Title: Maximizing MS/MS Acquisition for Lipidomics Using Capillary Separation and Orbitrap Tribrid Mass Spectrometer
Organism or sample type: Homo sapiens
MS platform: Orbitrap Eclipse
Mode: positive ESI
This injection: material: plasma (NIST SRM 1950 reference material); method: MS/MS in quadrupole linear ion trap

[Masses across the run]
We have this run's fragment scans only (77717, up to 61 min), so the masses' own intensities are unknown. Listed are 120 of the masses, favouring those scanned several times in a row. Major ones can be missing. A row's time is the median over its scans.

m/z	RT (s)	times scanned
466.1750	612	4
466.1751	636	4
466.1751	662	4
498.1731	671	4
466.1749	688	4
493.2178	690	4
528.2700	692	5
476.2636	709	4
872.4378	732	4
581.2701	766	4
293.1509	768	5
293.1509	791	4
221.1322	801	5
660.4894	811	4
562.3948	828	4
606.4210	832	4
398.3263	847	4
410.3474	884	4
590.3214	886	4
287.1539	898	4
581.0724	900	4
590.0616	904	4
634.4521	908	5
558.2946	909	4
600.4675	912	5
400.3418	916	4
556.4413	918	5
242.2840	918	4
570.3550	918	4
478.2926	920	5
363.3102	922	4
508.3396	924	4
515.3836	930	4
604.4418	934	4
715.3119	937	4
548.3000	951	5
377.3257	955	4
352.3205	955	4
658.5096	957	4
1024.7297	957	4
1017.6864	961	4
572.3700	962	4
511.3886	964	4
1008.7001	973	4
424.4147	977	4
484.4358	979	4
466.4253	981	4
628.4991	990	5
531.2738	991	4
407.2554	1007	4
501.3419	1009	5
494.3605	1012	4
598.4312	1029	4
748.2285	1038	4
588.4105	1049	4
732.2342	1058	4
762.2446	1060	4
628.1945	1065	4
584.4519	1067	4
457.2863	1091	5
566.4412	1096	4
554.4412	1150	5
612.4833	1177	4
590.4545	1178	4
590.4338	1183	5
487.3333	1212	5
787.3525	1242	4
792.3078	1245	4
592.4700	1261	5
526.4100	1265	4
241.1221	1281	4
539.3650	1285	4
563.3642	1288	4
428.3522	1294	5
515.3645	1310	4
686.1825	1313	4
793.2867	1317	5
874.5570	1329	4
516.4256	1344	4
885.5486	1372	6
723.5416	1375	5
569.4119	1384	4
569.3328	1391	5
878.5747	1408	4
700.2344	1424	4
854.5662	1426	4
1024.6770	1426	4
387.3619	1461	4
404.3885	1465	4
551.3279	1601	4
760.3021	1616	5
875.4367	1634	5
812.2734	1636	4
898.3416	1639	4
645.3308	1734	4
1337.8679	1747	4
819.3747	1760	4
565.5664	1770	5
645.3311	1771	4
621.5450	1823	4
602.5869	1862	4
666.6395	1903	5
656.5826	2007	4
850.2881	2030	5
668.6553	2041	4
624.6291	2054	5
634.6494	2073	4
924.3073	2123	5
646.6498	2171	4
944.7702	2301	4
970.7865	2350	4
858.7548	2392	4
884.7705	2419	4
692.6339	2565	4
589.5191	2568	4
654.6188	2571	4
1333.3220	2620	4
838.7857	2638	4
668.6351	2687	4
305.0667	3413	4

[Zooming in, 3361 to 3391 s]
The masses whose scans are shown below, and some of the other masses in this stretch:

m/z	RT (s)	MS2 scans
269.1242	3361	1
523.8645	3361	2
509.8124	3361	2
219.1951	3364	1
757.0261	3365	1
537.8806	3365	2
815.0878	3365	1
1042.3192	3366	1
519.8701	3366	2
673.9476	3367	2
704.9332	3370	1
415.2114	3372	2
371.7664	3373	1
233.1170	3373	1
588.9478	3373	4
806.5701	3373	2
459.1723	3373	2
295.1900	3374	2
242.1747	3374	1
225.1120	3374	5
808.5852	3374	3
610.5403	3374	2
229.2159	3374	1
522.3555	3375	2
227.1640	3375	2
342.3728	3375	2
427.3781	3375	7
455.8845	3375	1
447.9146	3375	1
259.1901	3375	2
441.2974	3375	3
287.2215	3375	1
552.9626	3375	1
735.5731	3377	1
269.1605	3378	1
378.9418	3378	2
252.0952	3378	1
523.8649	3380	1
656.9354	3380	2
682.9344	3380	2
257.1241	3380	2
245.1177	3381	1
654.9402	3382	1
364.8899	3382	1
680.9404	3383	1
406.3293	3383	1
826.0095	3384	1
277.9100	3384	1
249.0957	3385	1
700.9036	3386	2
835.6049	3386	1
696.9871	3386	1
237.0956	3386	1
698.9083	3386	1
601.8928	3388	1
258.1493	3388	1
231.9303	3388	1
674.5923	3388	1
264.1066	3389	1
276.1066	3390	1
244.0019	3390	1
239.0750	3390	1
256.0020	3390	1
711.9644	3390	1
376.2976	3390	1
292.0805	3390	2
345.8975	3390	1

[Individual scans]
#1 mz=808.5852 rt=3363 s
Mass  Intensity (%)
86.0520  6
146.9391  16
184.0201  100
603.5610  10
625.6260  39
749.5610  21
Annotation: Ion formula probably C44H84NNaO8P+. This ion alone may not settle the call.

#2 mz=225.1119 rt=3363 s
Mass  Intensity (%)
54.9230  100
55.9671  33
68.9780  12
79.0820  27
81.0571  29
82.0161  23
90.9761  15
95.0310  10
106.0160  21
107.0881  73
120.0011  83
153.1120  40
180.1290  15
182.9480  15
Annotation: The ion is C12H17O4+. A better scan would help confirm this. Much of the strong signal is not assigned to this ion.

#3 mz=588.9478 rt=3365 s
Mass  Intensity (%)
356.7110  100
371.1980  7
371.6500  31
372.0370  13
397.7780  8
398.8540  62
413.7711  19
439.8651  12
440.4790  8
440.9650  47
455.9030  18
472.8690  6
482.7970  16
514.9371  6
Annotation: Reads as inorganic or metal-containing ion.

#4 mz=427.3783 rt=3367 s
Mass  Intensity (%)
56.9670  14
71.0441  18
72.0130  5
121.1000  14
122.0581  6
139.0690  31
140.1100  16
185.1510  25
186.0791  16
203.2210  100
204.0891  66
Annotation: The ion is C26H51O4+. A better scan would help confirm this. Much of the strong signal is not assigned to this ion.

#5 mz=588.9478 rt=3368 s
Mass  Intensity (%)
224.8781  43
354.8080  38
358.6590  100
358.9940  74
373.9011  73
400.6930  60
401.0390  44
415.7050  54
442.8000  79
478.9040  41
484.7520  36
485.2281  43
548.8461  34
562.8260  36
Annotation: Reads as inorganic or metal-containing ion.

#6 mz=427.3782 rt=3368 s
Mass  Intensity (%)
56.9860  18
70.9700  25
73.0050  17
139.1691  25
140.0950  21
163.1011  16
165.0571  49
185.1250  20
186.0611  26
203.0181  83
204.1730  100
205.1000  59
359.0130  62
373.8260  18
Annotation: Ion formula probably C26H51O4+. This ion alone may not settle the call. Much of the strong signal is not assigned to this ion.

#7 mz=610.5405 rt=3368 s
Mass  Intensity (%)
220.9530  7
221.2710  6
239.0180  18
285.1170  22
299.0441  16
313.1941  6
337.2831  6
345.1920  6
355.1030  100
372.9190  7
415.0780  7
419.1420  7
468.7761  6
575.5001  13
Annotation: Ion formula probably C37H72NO5+. Much of the strong signal is not assigned to this ion.

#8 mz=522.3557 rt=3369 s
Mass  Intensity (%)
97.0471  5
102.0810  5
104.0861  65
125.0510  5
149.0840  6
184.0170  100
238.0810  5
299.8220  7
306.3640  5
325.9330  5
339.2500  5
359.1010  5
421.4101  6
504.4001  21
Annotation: Ion formula probably C26H53NO7P+. A better scan would help confirm this.

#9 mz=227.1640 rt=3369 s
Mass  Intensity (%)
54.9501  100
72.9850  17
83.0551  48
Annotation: Ion formula probably C13H23O3+. Much of the strong signal is not assigned to this ion.

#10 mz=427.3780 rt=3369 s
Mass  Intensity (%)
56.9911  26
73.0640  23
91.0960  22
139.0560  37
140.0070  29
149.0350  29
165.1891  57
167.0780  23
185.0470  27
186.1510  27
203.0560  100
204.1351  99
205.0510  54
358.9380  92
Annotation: The ion is C26H51O4+. A better scan would help confirm this. Much of the strong signal is not assigned to this ion.

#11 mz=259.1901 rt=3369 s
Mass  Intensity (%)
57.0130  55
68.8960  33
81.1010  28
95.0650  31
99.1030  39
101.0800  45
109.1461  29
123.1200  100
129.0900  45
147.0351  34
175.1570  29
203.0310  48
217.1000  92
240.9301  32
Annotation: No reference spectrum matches. Formula: undetermined.

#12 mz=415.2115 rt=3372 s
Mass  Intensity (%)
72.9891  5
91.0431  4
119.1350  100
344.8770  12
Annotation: Ion formula probably C24H31O6+. A better scan would help confirm this. Much of the strong signal is not assigned to this ion.

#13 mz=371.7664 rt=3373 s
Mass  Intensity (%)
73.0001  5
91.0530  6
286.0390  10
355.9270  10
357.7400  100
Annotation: Reads as inorganic or metal-containing ion.

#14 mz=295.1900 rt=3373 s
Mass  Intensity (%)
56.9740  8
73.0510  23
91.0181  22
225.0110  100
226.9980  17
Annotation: Reads as siloxane background ion. A better scan would help confirm this.

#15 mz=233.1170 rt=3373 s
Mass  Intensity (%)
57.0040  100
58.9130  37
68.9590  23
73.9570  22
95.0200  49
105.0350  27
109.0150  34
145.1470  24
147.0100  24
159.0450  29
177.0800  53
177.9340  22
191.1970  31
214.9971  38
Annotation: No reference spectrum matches. Formula: undetermined.

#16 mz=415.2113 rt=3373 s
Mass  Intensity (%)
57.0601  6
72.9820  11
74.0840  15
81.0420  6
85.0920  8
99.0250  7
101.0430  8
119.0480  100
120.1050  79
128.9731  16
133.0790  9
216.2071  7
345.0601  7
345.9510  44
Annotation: Ion formula probably C24H31O6+. Much of the strong signal is not assigned to this ion.

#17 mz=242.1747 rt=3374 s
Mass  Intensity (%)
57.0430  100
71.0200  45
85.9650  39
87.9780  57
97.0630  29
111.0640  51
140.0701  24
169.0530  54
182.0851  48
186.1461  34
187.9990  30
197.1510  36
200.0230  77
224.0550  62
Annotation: Ion formula probably C13H24NO3+. A better scan would help confirm this.

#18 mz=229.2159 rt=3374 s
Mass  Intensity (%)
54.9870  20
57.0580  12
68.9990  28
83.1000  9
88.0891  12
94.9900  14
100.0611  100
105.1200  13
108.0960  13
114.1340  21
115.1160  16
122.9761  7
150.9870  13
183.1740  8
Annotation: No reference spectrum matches. Formula: undetermined.

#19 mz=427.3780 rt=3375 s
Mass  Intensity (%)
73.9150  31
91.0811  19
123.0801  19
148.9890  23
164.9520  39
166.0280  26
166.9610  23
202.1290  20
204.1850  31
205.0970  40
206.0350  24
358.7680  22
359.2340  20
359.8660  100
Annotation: The ion is C26H51O4+. A better scan would help confirm this. Much of the strong signal is not assigned to this ion.

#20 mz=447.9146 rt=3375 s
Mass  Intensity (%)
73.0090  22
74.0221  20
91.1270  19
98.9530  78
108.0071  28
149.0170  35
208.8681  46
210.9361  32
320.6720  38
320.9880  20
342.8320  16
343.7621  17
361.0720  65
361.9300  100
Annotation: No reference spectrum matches. Formula: undetermined.

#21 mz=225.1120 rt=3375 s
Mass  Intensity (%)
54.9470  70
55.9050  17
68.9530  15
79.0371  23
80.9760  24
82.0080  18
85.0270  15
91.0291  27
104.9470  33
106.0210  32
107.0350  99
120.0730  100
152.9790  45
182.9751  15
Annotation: The ion is C12H17O4+. A better scan would help confirm this. Much of the strong signal is not assigned to this ion.

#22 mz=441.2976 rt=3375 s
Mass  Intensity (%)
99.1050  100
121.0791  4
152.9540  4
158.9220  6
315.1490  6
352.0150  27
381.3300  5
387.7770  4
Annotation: Ion formula probably C26H42NaO4+. This ion alone may not settle the call. Much of the strong signal is not assigned to this ion.

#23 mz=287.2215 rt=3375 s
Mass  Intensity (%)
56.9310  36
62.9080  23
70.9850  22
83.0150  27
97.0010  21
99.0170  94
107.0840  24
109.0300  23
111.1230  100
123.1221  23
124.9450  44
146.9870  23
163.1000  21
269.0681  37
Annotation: Ion formula probably C16H31O4+. Much of the strong signal is not assigned to this ion.

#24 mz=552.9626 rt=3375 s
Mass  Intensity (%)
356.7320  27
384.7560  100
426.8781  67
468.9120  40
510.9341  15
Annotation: Reads as inorganic or metal-containing ion.

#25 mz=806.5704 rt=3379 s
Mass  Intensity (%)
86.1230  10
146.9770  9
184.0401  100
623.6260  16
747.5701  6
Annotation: Ion formula probably C46H81NO8P+.

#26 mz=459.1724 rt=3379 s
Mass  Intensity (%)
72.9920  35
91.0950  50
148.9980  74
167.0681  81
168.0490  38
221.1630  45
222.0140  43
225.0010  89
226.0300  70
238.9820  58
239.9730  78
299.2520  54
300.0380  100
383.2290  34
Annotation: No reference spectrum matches. Formula: undetermined.

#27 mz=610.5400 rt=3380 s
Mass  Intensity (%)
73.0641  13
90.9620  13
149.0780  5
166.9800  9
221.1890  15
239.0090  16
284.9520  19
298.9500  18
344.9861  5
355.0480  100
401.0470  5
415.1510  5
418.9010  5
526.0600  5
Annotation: Ion formula probably C37H72NO5+. A better scan would help confirm this. Much of the strong signal is not assigned to this ion.

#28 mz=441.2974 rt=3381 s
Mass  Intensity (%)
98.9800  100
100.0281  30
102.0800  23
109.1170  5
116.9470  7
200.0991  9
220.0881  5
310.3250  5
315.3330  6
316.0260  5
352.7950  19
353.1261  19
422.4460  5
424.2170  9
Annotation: Ion formula probably C26H42NaO4+. This ion alone may not settle the call. Much of the strong signal is not assigned to this ion.

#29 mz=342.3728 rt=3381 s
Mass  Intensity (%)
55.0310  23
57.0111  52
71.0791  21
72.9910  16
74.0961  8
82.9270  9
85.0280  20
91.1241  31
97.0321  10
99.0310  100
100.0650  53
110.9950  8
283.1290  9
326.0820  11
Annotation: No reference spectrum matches. Formula: undetermined.

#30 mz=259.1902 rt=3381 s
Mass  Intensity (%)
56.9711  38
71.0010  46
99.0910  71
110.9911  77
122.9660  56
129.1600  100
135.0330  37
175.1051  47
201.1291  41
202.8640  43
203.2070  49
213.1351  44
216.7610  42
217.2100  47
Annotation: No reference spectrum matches. Formula: undetermined.

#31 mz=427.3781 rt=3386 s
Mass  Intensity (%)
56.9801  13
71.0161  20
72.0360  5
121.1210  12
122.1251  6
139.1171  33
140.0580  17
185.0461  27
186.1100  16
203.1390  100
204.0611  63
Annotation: The ion is C26H51O4+. A better scan would help confirm this. Much of the strong signal is not assigned to this ion.

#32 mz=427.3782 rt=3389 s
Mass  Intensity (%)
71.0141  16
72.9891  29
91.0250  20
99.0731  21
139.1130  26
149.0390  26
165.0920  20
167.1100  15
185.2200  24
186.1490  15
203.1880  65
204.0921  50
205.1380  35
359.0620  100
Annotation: The ion is C26H51O4+. A better scan would help confirm this. Much of the strong signal is not assigned to this ion.

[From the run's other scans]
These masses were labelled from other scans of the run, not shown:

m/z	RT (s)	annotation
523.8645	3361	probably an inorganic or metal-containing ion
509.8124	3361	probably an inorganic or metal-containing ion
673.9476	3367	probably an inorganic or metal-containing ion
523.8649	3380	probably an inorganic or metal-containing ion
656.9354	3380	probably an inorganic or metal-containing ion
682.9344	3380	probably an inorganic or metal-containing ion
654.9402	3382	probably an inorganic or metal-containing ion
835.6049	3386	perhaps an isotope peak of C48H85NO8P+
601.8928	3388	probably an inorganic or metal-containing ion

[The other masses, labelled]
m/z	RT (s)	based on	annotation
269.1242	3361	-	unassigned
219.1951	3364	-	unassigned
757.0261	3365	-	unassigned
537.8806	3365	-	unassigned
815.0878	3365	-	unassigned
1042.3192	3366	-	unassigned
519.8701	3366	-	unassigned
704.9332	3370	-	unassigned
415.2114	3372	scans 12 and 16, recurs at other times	tentatively C24H31O6+ (the spectrum may be mixed) (perhaps background, or a peak's tail)
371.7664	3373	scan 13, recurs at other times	probably an inorganic or metal-containing ion (perhaps background, or a peak's tail)
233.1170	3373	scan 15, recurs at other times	unassigned (perhaps background, or a peak's tail)
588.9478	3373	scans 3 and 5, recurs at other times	probably an inorganic or metal-containing ion (perhaps background, or a peak's tail)
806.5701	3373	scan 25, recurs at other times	tentatively C46H81NO8P+ (perhaps background, or a peak's tail)
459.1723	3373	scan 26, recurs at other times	unassigned (perhaps background, or a peak's tail)
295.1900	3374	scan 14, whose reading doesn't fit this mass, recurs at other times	unassigned (perhaps background, or a peak's tail)
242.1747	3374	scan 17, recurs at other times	tentatively C13H24NO3+ (perhaps background, or a peak's tail)
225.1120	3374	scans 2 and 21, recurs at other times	probably C12H17O4+ (the spectrum may be mixed) (perhaps background, or a peak's tail)
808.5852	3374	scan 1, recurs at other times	tentatively C44H84NNaO8P+ (perhaps background, or a peak's tail)
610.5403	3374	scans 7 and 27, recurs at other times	tentatively C37H72NO5+ (the spectrum may be mixed) (perhaps background, or a peak's tail)
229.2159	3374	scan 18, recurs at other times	unassigned (perhaps background, or a peak's tail)
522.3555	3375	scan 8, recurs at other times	tentatively C26H53NO7P+ (perhaps background, or a peak's tail)
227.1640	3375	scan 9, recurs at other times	tentatively C13H23O3+ (the spectrum may be mixed) (perhaps background, or a peak's tail)
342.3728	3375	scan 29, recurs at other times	unassigned (perhaps background, or a peak's tail)
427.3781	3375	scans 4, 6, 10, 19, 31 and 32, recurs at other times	probably C26H51O4+ (the spectrum may be mixed) (perhaps background, or a peak's tail)
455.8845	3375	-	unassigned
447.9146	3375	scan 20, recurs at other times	unassigned (perhaps background, or a peak's tail)
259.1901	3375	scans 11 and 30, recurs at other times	unassigned (perhaps background, or a peak's tail)
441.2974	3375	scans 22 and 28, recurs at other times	tentatively C26H42NaO4+ (the spectrum may be mixed) (perhaps background, or a peak's tail)
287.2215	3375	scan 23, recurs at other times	tentatively C16H31O4+ (the spectrum may be mixed) (perhaps background, or a peak's tail)
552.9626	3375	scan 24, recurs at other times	probably an inorganic or metal-containing ion (perhaps background, or a peak's tail)
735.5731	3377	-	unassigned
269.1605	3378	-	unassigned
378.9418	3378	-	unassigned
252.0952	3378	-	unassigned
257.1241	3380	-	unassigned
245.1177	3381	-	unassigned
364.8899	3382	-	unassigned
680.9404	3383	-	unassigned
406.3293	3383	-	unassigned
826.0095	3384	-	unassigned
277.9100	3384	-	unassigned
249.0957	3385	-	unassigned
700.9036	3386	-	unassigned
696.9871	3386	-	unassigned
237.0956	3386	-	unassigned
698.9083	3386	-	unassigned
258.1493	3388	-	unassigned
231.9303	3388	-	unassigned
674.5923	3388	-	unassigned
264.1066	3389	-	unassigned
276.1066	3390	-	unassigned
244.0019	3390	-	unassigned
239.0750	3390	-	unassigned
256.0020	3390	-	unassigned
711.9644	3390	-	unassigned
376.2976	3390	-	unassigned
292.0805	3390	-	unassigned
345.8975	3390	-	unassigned